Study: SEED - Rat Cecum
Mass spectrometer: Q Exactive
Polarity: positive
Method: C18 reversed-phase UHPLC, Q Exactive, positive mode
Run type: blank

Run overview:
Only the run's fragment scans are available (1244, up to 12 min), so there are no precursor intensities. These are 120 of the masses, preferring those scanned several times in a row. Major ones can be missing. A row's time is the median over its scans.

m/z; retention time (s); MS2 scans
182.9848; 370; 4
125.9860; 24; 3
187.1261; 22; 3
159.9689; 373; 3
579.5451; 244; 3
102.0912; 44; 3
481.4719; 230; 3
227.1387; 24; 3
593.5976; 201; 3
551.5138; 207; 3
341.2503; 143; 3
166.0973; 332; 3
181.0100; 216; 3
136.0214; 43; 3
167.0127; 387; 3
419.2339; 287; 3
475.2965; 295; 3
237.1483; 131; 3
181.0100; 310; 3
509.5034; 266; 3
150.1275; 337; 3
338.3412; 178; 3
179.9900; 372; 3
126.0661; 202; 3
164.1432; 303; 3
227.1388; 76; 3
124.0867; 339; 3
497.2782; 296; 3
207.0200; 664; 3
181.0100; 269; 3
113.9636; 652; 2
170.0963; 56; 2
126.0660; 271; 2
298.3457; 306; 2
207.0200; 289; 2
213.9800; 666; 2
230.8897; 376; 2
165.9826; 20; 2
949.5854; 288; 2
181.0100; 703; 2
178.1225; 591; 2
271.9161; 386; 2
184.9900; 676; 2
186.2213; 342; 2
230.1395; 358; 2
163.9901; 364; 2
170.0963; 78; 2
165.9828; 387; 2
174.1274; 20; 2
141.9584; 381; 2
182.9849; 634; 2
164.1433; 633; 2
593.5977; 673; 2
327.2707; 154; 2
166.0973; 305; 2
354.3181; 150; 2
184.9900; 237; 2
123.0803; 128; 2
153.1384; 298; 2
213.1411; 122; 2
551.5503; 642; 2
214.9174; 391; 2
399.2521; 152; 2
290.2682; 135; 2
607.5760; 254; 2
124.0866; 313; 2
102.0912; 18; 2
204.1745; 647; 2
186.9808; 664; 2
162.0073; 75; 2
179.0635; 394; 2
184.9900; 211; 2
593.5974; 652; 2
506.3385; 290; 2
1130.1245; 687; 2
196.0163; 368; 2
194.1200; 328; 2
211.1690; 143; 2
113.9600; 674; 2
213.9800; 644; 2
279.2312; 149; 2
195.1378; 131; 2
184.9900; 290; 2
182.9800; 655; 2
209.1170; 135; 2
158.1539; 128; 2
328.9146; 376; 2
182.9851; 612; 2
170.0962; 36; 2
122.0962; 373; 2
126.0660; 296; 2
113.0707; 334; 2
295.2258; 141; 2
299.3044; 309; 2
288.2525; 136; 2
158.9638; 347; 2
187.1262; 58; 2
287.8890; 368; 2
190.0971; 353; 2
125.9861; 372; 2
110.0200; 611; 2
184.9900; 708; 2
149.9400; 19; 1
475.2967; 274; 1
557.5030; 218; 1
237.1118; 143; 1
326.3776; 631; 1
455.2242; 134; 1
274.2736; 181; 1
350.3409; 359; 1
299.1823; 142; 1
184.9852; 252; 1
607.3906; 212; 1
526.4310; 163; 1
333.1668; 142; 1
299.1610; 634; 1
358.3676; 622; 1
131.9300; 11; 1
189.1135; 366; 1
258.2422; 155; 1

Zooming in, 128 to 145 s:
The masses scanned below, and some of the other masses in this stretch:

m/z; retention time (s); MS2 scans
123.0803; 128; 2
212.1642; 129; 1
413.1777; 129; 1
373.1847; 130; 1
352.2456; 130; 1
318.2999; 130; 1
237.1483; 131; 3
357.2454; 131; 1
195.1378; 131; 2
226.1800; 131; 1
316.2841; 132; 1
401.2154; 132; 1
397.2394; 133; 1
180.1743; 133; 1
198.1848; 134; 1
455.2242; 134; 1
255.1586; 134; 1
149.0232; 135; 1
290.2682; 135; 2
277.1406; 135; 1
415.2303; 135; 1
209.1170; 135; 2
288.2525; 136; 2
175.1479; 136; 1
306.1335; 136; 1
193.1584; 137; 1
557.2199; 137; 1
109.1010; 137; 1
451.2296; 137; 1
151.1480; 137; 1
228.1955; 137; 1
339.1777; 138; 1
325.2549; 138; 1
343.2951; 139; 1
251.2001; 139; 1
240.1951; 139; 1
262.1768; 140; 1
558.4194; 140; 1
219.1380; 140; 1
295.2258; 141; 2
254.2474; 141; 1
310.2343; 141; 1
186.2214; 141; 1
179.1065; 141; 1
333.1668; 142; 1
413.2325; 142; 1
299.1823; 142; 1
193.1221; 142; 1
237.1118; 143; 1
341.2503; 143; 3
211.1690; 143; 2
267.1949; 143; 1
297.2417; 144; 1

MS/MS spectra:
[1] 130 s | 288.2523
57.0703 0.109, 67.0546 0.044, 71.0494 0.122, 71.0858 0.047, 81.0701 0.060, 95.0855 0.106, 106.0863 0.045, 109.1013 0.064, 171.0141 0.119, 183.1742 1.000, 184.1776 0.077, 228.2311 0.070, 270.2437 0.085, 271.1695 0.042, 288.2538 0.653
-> Ion formula C16H34NO3+; adduct and structure open. Confidence 1.00.
Peaks: 57.0703 = C4H9+; 67.0546 = C5H7+; 71.0494 = C4H7O+; 71.0858 = C5H11+; 81.0701 = C6H9+; 95.0855 = C7H11+; 106.0863 = C4H12NO2+; 109.1013 = C8H13+; 183.1742 = C12H23O+; 228.2311 = C14H30NO+ loss of C2H4O2; 288.2538 = precursor

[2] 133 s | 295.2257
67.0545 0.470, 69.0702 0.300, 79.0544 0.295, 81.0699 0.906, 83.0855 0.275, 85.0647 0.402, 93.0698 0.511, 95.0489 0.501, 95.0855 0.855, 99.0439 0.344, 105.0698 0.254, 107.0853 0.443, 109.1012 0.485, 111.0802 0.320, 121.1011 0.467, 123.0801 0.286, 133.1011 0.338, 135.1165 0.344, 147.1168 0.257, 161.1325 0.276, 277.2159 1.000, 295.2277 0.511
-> Ion formula C18H31O3+; adduct and structure open. Confidence 1.00.
Peaks: 67.0545 = C5H7+; 69.0702 = C5H9+; 79.0544 = C6H7+; 81.0699 = C6H9+; 83.0855 = C6H11+; 85.0647 = C5H9O+; 93.0698 = C7H9+; 95.0489 = C6H7O+; 95.0855 = C7H11+; 99.0439 = C5H7O2+; 105.0698 = C8H9+; 107.0853 = C8H11+; 109.1012 = C8H13+; 111.0802 = C7H11O+; 121.1011 = C9H13+; 123.0801 = C8H11O+; 133.1011 = C10H13+; 135.1165 = C10H15+; 147.1168 = C11H15+; 161.1325 = C12H17+; 277.2159 = C18H29O2+ loss of H2O; 295.2277 = precursor

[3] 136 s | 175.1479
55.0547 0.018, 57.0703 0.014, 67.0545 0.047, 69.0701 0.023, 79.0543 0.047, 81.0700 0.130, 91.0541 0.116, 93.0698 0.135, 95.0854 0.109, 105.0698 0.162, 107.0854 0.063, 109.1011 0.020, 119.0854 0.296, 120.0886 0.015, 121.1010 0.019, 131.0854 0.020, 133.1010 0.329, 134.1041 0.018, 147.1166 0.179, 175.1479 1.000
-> Ion formula C13H19+; adduct and structure open. Possibly formed in the source. Confidence 1.00.
Peaks: 55.0547 = C4H7+; 57.0703 = C4H9+; 67.0545 = C5H7+; 69.0701 = C5H9+; 79.0543 = C6H7+ loss of C7H12; 81.0700 = C6H9+ loss of C7H10; 91.0541 = C7H7+ loss of C6H12; 93.0698 = C7H9+ loss of C6H10; 95.0854 = C7H11+ loss of C6H8; 105.0698 = C8H9+ loss of C5H10; 107.0854 = C8H11+ loss of C5H8; 109.1011 = C8H13+ loss of C5H6; 119.0854 = C9H11+ loss of C4H8; 121.1010 = C9H13+ loss of C4H6; 131.0854 = C10H11+ loss of C3H8; 133.1010 = C10H13+ loss of C3H6; 147.1166 = C11H15+ loss of C2H4; 175.1479 = precursor

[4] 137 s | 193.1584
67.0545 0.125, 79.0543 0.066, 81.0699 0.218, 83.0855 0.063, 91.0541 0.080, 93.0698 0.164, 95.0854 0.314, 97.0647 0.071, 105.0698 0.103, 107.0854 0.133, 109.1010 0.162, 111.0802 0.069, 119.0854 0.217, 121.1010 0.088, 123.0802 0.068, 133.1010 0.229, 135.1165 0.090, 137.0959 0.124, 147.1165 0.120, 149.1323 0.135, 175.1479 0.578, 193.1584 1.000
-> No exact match. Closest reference: 12-Hydroxy lauric acid, O=C(O)CCCCCCCCCCCO ([M+H-2H2O]+ 181.1587), shifted by +12.0000 (+C). Ion formula C13H21O+.
Peaks: 67.0545 = C5H7+; 79.0543 = C6H7+; 81.0699 = C6H9+; 83.0855 = C6H11+; 91.0541 = C7H7+; 93.0698 = C7H9+; 95.0854 = C7H11+ loss of C6H10O; 97.0647 = C6H9O+ loss of C7H12; 105.0698 = C8H9+ loss of C5H12O; 107.0854 = C8H11+ loss of C5H10O; 109.1010 = C8H13+ loss of C5H8O; 111.0802 = C7H11O+ loss of C6H10; 119.0854 = C9H11+ loss of C4H10O; 121.1010 = C9H13+ loss of C4H8O; 123.0802 = C8H11O+ loss of C5H10; 133.1010 = C10H13+ loss of C3H8O; 135.1165 = C10H15+ loss of C3H6O; 137.0959 = C9H13O+ loss of C4H8; 147.1165 = C11H15+ loss of C2H6O; 149.1323 = C11H17+ loss of C2H4O; 175.1479 = C13H19+ loss of H2O; 193.1584 = precursor

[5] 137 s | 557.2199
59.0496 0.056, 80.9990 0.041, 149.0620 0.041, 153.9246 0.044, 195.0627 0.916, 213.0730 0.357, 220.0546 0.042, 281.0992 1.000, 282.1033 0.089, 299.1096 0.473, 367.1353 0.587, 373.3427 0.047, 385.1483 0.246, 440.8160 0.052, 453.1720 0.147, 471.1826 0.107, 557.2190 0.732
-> [M+Na]+ of C24H38O13, probably CC(O)CC(=O)OC(C)CC(=O)OC(C)CC(=O)OC(C)CC(=O)OC(C)CC(=O)OC(C)CC(=O)O. Confidence 0.79. Likely class: Carboxylic acids and derivatives.
Chance of each structure for C24H38O13 [M+Na]+: CC(O)CC(=O)OC(C)CC(=O)OC(C)CC(=O)OC(C)CC(=O)OC(C)CC(=O)OC(C)CC(=O)O 0.79; none of these 0.21
Peaks: 59.0496 = C3H7O+; 195.0627 = C8H12NaO4+; 213.0730 = C8H14NaO5+; 281.0992 = C12H18NaO6+; 299.1096 = C12H20NaO7+; 367.1353 = C16H24NaO8+; 385.1483 = C18H25O9+; 453.1720 = C20H30NaO10+; 471.1826 = C20H32NaO11+ loss of C4H6O2; 557.2190 = precursor

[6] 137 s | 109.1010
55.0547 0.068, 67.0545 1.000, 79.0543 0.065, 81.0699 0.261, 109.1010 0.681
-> Ion formula C8H13+; adduct and structure open. Possibly formed in the source. Confidence 1.00.
Peaks: 55.0547 = C4H7+ loss of C4H6; 67.0545 = C5H7+ loss of C3H6; 79.0543 = C6H7+ loss of C2H6; 81.0699 = C6H9+ loss of C2H4; 109.1010 = precursor

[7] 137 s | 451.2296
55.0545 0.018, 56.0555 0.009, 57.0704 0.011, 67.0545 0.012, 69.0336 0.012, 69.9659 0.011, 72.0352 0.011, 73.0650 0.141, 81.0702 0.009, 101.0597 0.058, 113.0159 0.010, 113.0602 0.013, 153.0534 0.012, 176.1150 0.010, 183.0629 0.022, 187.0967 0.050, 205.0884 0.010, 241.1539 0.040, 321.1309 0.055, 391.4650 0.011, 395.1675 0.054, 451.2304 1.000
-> Mass differences fit C4H8 to 395.1675. Fragments with one fitting formula: 113.0602 C6H9O2+, 101.0597 C5H9O2+, 81.0702 C6H9+, 73.0650 C4H9O+, 69.0336 C4H5O+, 67.0545 C5H7+, 57.0704 C4H9+, 55.0545 C4H7+.

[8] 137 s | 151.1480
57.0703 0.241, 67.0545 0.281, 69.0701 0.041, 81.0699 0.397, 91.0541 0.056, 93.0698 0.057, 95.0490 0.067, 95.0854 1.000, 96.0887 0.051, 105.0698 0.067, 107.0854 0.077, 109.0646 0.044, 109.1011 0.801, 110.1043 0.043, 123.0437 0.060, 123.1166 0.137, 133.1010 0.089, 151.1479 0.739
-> Ion formula C11H19+; adduct and structure open. Confidence 1.00.
Peaks: 57.0703 = C4H9+ loss of C7H10; 67.0545 = C5H7+ loss of C6H12; 69.0701 = C5H9+ loss of C6H10; 81.0699 = C6H9+ loss of C5H10; 93.0698 = C7H9+ loss of C4H10; 95.0854 = C7H11+ loss of C4H8; 107.0854 = C8H11+ loss of C3H8; 109.1011 = C8H13+ loss of C3H6; 123.1166 = C9H15+ loss of C2H4; 151.1479 = precursor

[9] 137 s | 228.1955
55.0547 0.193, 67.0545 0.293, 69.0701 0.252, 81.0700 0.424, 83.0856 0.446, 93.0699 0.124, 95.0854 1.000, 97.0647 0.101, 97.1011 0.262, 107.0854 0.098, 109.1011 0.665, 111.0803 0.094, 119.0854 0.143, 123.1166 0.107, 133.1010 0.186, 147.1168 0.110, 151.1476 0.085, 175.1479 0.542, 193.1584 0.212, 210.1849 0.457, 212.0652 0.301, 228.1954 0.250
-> Ion formula C13H26NO2+; adduct and structure open. Confidence 1.00. Likely class: Fatty Acyls.
Peaks: 55.0547 = C4H7+; 67.0545 = C5H7+; 69.0701 = C5H9+; 81.0700 = C6H9+; 83.0856 = C6H11+; 93.0699 = C7H9+; 95.0854 = C7H11+; 97.0647 = C6H9O+; 97.1011 = C7H13+; 107.0854 = C8H11+; 109.1011 = C8H13+; 111.0803 = C7H11O+; 119.0854 = C9H11+; 123.1166 = C9H15+; 133.1010 = C10H13+; 147.1168 = C11H15+; 151.1476 = C11H19+ loss of C2H7NO2; 175.1479 = C13H19+ loss of 2 H2O + NH3; 193.1584 = C13H21O+ loss of H2O + NH3; 210.1849 = C13H24NO+ loss of H2O; 228.1954 = precursor

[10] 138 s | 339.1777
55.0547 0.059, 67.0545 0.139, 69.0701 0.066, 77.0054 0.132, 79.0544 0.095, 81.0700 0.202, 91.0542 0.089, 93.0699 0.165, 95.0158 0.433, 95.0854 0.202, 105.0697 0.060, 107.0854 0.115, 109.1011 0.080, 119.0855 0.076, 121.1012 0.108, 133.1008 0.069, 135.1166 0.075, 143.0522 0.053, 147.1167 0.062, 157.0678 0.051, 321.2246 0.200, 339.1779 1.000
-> Fragments with one fitting formula: 147.1167 C11H15+, 135.1166 C10H15+, 133.1008 C10H13+, 121.1012 C9H13+, 119.0855 C9H11+, 109.1011 C8H13+, 107.0854 C8H11+, 105.0697 C8H9+, 95.0854 C7H11+, 93.0699 C7H9+, 91.0542 C7H7+, 81.0700 C6H9+, 79.0544 C6H7+, 69.0701 C5H9+, 67.0545 C5H7+, 55.0547 C4H7+. Commonly read as 91.0542 (benzyl or tropylium), though other structures fit.

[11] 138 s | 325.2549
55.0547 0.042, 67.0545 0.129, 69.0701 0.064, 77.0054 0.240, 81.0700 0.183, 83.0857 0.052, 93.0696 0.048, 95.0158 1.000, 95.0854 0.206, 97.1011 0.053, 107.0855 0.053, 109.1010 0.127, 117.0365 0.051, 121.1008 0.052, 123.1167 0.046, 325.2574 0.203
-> Fragments with one fitting formula: 121.1008 C9H13+, 109.1010 C8H13+, 107.0855 C8H11+, 97.1011 C7H13+, 95.0854 C7H11+, 83.0857 C6H11+, 81.0700 C6H9+, 69.0701 C5H9+, 67.0545 C5H7+.

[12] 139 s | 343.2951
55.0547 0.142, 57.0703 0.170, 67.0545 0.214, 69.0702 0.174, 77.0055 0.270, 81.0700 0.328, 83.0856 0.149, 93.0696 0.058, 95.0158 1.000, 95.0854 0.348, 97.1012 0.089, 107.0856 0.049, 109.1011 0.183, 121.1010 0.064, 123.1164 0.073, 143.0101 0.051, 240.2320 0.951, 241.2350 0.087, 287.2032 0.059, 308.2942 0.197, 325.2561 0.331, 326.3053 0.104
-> Ion formula C19H39N2O3+; adduct and structure open. Confidence 1.00. Likely class: Carboxylic acids and derivatives.
Peaks: 55.0547 = C4H7+; 57.0703 = C4H9+; 67.0545 = C5H7+; 69.0702 = C5H9+; 81.0700 = C6H9+; 83.0856 = C6H11+; 93.0696 = C7H9+; 95.0854 = C7H11+; 97.1012 = C7H13+; 107.0856 = C8H11+; 109.1011 = C8H13+; 121.1010 = C9H13+; 123.1164 = C9H15+; 240.2320 = C15H30NO+

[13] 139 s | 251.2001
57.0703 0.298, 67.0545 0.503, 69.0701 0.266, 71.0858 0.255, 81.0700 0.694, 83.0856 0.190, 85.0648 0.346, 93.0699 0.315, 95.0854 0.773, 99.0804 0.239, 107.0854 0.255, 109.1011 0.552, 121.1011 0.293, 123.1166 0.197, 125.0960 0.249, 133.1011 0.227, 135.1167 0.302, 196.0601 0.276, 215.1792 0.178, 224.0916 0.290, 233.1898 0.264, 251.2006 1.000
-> Ion formula C16H27O2+; adduct and structure open. Confidence 1.00.
Peaks: 57.0703 = C4H9+; 67.0545 = C5H7+; 69.0701 = C5H9+; 71.0858 = C5H11+; 81.0700 = C6H9+; 83.0856 = C6H11+; 85.0648 = C5H9O+; 93.0699 = C7H9+; 95.0854 = C7H11+; 99.0804 = C6H11O+; 107.0854 = C8H11+; 109.1011 = C8H13+; 121.1011 = C9H13+; 123.1166 = C9H15+; 125.0960 = C8H13O+; 133.1011 = C10H13+; 135.1167 = C10H15+; 215.1792 = C16H23+ loss of 2 H2O; 233.1898 = C16H25O+ loss of H2O; 251.2006 = precursor

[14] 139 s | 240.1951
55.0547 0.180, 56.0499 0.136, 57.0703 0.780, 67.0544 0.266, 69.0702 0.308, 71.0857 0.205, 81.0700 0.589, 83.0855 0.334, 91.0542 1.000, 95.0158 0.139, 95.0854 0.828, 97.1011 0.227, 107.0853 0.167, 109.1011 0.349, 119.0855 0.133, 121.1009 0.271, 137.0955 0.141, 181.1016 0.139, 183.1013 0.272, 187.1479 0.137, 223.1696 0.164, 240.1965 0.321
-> Ion C14H26NO2+, likely [M+NH4]+ of C14H22O2; structure open. Confidence 0.90.
Peaks: 55.0547 = C4H7+; 57.0703 = C4H9+; 67.0544 = C5H7+; 69.0702 = C5H9+; 71.0857 = C5H11+; 81.0700 = C6H9+; 83.0855 = C6H11+; 91.0542 = C7H7+; 95.0854 = C7H11+; 97.1011 = C7H13+; 107.0853 = C8H11+; 109.1011 = C8H13+; 119.0855 = C9H11+; 121.1009 = C9H13+; 137.0955 = C9H13O+; 187.1479 = C14H19+ loss of 2 H2O + NH3; 223.1696 = C14H23O2+ loss of NH3; 240.1965 = precursor

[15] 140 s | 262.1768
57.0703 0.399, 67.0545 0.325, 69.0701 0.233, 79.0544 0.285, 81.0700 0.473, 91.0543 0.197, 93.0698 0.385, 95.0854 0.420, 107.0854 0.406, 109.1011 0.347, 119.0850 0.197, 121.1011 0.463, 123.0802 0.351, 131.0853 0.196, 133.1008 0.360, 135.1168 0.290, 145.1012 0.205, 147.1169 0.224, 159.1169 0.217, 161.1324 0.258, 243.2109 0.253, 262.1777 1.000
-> Ion formula C14H25NNaO2+; adduct and structure open. This ion alone may not settle the call. Confidence 0.94.
Peaks: 57.0703 = C4H9+; 67.0545 = C5H7+; 69.0701 = C5H9+; 79.0544 = C6H7+; 81.0700 = C6H9+; 91.0543 = C7H7+; 93.0698 = C7H9+; 95.0854 = C7H11+; 107.0854 = C8H11+; 109.1011 = C8H13+; 119.0850 = C9H11+; 121.1011 = C9H13+; 123.0802 = C8H11O+; 131.0853 = C10H11+; 133.1008 = C10H13+; 135.1168 = C10H15+; 145.1012 = C11H13+; 147.1169 = C11H15+; 159.1169 = C12H15+; 161.1324 = C12H17+; 262.1777 = precursor

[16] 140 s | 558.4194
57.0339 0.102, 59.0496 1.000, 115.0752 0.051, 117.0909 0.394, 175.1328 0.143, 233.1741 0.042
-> [M+NH4]+ of C27H56O10: PPG (9), CC(O)COC(C)COC(C)COC(C)COC(C)COC(C)COC(C)COC(C)COC(C)CO. Confidence 0.97. Likely class: Organooxygen compounds.
Chance of each structure for C27H56O10 [M+NH4]+: PPG (9), CC(O)COC(C)COC(C)COC(C)COC(C)COC(C)COC(C)COC(C)COC(C)CO 0.97; none of these 0.03
Peaks: 57.0339 = C3H5O+; 59.0496 = C3H7O+; 115.0752 = C6H11O2+; 117.0909 = C6H13O2+; 175.1328 = C9H19O3+; 233.1741 = C12H25O4+

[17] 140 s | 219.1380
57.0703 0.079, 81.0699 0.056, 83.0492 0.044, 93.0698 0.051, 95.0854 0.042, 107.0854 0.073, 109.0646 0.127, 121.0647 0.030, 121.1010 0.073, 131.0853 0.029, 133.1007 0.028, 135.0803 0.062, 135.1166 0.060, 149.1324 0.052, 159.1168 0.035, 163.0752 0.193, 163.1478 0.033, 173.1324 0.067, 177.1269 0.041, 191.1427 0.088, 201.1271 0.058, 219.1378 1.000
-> Ion formula C14H19O2+; adduct and structure open. Confidence 1.00.
Peaks: 57.0703 = C4H9+; 81.0699 = C6H9+; 83.0492 = C5H7O+; 93.0698 = C7H9+; 95.0854 = C7H11+; 107.0854 = C8H11+; 109.0646 = C7H9O+; 121.0647 = C8H9O+ loss of C6H10O; 121.1010 = C9H13+ loss of C5H6O2; 131.0853 = C10H11+ loss of C4H8O2; 133.1007 = C10H13+ loss of C4H6O2; 135.0803 = C9H11O+ loss of C5H8O; 135.1166 = C10H15+ loss of C4H4O2; 149.1324 = C11H17+ loss of C3H2O2; 159.1168 = C12H15+ loss of C2H4O2; 163.0752 = C10H11O2+ loss of C4H8; 163.1478 = C12H19+ loss of C2O2; 173.1324 = C13H17+ loss of CH2O2; 177.1269 = C12H17O+ loss of C2H2O; 191.1427 = C13H19O+ loss of CO; 201.1271 = C14H17O+ loss of H2O; 219.1378 = precursor

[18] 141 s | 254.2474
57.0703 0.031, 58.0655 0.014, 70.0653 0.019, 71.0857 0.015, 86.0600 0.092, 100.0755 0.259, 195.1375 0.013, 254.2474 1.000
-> Ion formula C16H32NO+; adduct and structure open. Confidence 0.99.
Peaks: 57.0703 = C4H9+; 58.0655 = C3H8N+; 70.0653 = C4H8N+; 71.0857 = C5H11+; 86.0600 = C4H8NO+; 100.0755 = C5H10NO+; 254.2474 = precursor

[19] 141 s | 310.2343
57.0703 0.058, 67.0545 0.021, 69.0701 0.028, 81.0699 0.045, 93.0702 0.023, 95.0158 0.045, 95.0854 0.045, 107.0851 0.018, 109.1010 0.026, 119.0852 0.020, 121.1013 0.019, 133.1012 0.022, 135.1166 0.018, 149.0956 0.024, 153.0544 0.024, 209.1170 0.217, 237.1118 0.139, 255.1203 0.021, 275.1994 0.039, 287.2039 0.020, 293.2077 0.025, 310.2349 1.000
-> Ion formula C16H33NNaO3+; adduct and structure open. This ion alone may not settle the call.

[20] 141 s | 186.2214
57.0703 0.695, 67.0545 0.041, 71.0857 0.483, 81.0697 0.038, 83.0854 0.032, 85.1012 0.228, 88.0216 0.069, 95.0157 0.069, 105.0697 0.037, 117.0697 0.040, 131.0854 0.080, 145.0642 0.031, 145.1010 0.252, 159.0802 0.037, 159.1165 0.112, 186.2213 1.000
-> Ion formula C12H28N+; adduct and structure open. Confidence 1.00. Likely class: Organonitrogen compounds.
Peaks: 57.0703 = C4H9+; 71.0857 = C5H11+; 83.0854 = C6H11+; 85.1012 = C6H13+; 186.2213 = precursor

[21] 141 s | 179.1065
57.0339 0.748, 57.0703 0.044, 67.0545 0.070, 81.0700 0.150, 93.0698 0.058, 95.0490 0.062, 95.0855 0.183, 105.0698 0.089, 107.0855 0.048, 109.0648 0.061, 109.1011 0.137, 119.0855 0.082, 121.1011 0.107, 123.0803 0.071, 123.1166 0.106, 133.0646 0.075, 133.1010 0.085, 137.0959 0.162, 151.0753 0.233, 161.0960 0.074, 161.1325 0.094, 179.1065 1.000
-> Ion formula C11H15O2+; adduct and structure open. Confidence 1.00.
Peaks: 57.0339 = C3H5O+; 57.0703 = C4H9+; 67.0545 = C5H7+; 81.0700 = C6H9+ loss of C5H6O2; 93.0698 = C7H9+ loss of C4H6O2; 95.0490 = C6H7O+ loss of C5H8O; 95.0855 = C7H11+ loss of C4H4O2; 105.0698 = C8H9+ loss of C3H6O2; 107.0855 = C8H11+ loss of C3H4O2; 109.0648 = C7H9O+ loss of C4H6O; 109.1011 = C8H13+ loss of C3H2O2; 119.0855 = C9H11+ loss of C2H4O2; 121.1011 = C9H13+ loss of C2H2O2; 123.0803 = C8H11O+ loss of C3H4O; 123.1166 = C9H15+ loss of C2O2; 133.0646 = C9H9O+ loss of C2H6O; 133.1010 = C10H13+ loss of CH2O2; 137.0959 = C9H13O+ loss of C2H2O; 151.0753 = C9H11O2+ loss of C2H4; 161.0960 = C11H13O+ loss of H2O; 179.1065 = precursor

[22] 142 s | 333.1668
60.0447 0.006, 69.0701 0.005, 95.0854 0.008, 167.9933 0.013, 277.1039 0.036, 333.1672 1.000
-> Tentative composition C17H26NaO5+. Confidence 0.65.
Chance of each structure for C17H26O5 [M+Na]+: dibutyl 3-oxatricyclo[3.2.1.02,4]octane-6,7-dicarboxylate, CCCCOC(=O)C1C2CC(C3OC23)C1C(=O)OCCCC 0.13; dibutyl 2-(oxomethylidene)cyclohexane-1,3-dicarboxylate, CCCCOC(=O)C1CCCC(C(=O)OCCCC)C1=C=O 0.04; none of these 0.83
Peaks: 69.0701 = C5H9+; 95.0854 = C7H11+; 277.1039 = C13H18NaO5+ loss of C4H8; 333.1672 = precursor

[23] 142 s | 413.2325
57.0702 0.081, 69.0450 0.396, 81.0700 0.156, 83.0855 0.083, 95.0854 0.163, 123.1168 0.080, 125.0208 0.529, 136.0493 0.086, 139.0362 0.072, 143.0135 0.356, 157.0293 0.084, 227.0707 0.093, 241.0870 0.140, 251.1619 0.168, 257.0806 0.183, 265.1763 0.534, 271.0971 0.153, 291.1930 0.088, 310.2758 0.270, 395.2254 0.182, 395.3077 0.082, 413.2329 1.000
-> Ranked ion formulas (unconfirmed): C18H33N6O3S+, score 0.23. Fragments with one fitting formula: 123.1168 C9H15+, 95.0854 C7H11+, 83.0855 C6H11+, 81.0700 C6H9+, 69.0450 C3H5N2+, 57.0702 C4H9+.

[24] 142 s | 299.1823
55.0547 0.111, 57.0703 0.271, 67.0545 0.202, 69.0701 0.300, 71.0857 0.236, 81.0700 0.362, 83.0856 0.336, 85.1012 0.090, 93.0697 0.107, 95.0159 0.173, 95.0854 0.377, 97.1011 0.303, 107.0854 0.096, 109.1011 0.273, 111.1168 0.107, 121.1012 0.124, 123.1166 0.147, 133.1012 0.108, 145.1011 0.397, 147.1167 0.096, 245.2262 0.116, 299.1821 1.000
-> Fragments with one fitting formula: 147.1167 C11H15+, 145.1011 C11H13+, 133.1012 C10H13+, 123.1166 C9H15+, 121.1012 C9H13+, 111.1168 C8H15+, 109.1011 C8H13+, 107.0854 C8H11+, 97.1011 C7H13+, 95.0854 C7H11+, 93.0697 C7H9+, 85.1012 C6H13+, 83.0856 C6H11+, 81.0700 C6H9+, 71.0857 C5H11+, 69.0701 C5H9+, 67.0545 C5H7+, 57.0703 C4H9+, 55.0547 C4H7+.

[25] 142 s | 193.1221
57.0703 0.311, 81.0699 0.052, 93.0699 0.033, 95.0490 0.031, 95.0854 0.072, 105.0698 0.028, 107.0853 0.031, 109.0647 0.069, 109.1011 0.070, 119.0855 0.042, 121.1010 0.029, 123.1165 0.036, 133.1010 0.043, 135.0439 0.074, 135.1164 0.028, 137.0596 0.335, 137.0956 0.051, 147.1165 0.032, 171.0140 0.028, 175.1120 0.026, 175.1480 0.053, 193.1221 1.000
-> Ion formula C12H17O2+; adduct and structure open. Confidence 0.99.
Peaks: 57.0703 = C4H9+; 81.0699 = C6H9+; 93.0699 = C7H9+; 95.0490 = C6H7O+ loss of C6H10O; 95.0854 = C7H11+ loss of C5H6O2; 105.0698 = C8H9+ loss of C4H8O2; 107.0853 = C8H11+ loss of C4H6O2; 109.0647 = C7H9O+ loss of C5H8O; 109.1011 = C8H13+ loss of C4H4O2; 119.0855 = C9H11+ loss of C3H6O2; 121.1010 = C9H13+ loss of C3H4O2; 123.1165 = C9H15+ loss of C3H2O2; 133.1010 = C10H13+ loss of C2H4O2; 135.0439 = C8H7O2+ loss of C4H10; 135.1164 = C10H15+ loss of C2H2O2; 137.0596 = C8H9O2+ loss of C4H8; 137.0956 = C9H13O+ loss of C3H4O; 147.1165 = C11H15+ loss of CH2O2; 175.1120 = C12H15O+ loss of H2O; 193.1221 = precursor

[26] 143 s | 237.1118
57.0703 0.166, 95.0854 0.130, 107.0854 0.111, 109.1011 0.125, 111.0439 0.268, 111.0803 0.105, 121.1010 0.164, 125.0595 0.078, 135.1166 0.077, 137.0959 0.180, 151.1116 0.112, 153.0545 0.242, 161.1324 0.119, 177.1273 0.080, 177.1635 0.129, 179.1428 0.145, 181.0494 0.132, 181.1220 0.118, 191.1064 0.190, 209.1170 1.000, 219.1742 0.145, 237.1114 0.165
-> Ion formula C13H17O4+; adduct and structure open. Confidence 0.99.
Peaks: 57.0703 = C4H9+; 95.0854 = C7H11+; 107.0854 = C8H11+; 109.1011 = C8H13+; 111.0439 = C6H7O2+; 111.0803 = C7H11O+; 121.1010 = C9H13+; 125.0595 = C7H9O2+; 135.1166 = C10H15+; 137.0959 = C9H13O+; 151.1116 = C10H15O+ loss of C3H2O3; 153.0545 = C8H9O3+ loss of C5H8O; 181.0494 = C9H9O4+ loss of C4H8; 181.1220 = C11H17O2+ loss of C2O2; 191.1064 = C12H15O2+ loss of CH2O2; 209.1170 = C12H17O3+ loss of CO; 237.1114 = precursor

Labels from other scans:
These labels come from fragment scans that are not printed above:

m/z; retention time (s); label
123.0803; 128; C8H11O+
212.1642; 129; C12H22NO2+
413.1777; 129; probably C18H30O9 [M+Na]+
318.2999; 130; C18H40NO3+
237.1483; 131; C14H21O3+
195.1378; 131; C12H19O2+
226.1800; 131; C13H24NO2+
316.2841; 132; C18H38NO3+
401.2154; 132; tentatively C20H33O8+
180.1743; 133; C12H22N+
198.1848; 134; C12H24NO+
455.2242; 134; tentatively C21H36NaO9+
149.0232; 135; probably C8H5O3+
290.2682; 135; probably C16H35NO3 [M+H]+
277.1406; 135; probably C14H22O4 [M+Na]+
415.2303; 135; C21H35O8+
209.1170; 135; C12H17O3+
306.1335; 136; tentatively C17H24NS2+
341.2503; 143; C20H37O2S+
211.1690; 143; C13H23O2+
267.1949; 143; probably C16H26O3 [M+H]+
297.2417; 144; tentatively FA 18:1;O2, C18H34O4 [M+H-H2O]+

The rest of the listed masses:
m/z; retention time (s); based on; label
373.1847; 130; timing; probably [M+H-H2O]+ of the molecule that gives 413.1777 (C18H30O9)
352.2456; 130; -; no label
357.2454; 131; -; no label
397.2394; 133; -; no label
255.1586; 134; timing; probably [M+H]+ of the molecule that gives 277.1406 (C14H22O4)
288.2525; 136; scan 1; C16H34NO3+
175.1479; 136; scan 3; C13H19+
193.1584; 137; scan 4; C13H21O+
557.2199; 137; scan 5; likely CC(O)CC(=O)OC(C)CC(=O)OC(C)CC(=O)OC(C)CC(=O)OC(C)CC(=O)OC(C)CC(=O)O, C24H38O13 [M+Na]+, usually a lab contaminant
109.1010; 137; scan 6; C8H13+
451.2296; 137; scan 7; no label
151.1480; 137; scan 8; C11H19+
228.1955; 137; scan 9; C13H26NO2+
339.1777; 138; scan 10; no label
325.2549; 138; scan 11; no label
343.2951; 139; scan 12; C19H39N2O3+
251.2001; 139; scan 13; C16H27O2+
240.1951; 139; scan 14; probably C14H22O2 [M+NH4]+
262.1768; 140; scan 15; probably C14H25NNaO2+
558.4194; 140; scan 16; PPG (9), C27H56O10 [M+NH4]+, usually a lab contaminant
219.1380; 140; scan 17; C14H19O2+
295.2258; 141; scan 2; C18H31O3+
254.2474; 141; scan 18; C16H32NO+
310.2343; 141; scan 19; probably C16H33NNaO3+
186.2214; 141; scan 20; C12H28N+
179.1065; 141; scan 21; C11H15O2+
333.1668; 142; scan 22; tentatively C17H26NaO5+
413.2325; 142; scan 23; no label
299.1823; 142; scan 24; no label
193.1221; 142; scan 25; C12H17O2+
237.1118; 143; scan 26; C13H17O4+

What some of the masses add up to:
- At 129 s, 2 masses probably come from one molecule, C18H30O9: 413.1777 [M+Na]+ and 373.1847 [M+H-H2O]+.
- At 135 s, 2 masses probably come from one molecule, C14H22O4: 277.1406 [M+Na]+ and 255.1586 [M+H]+.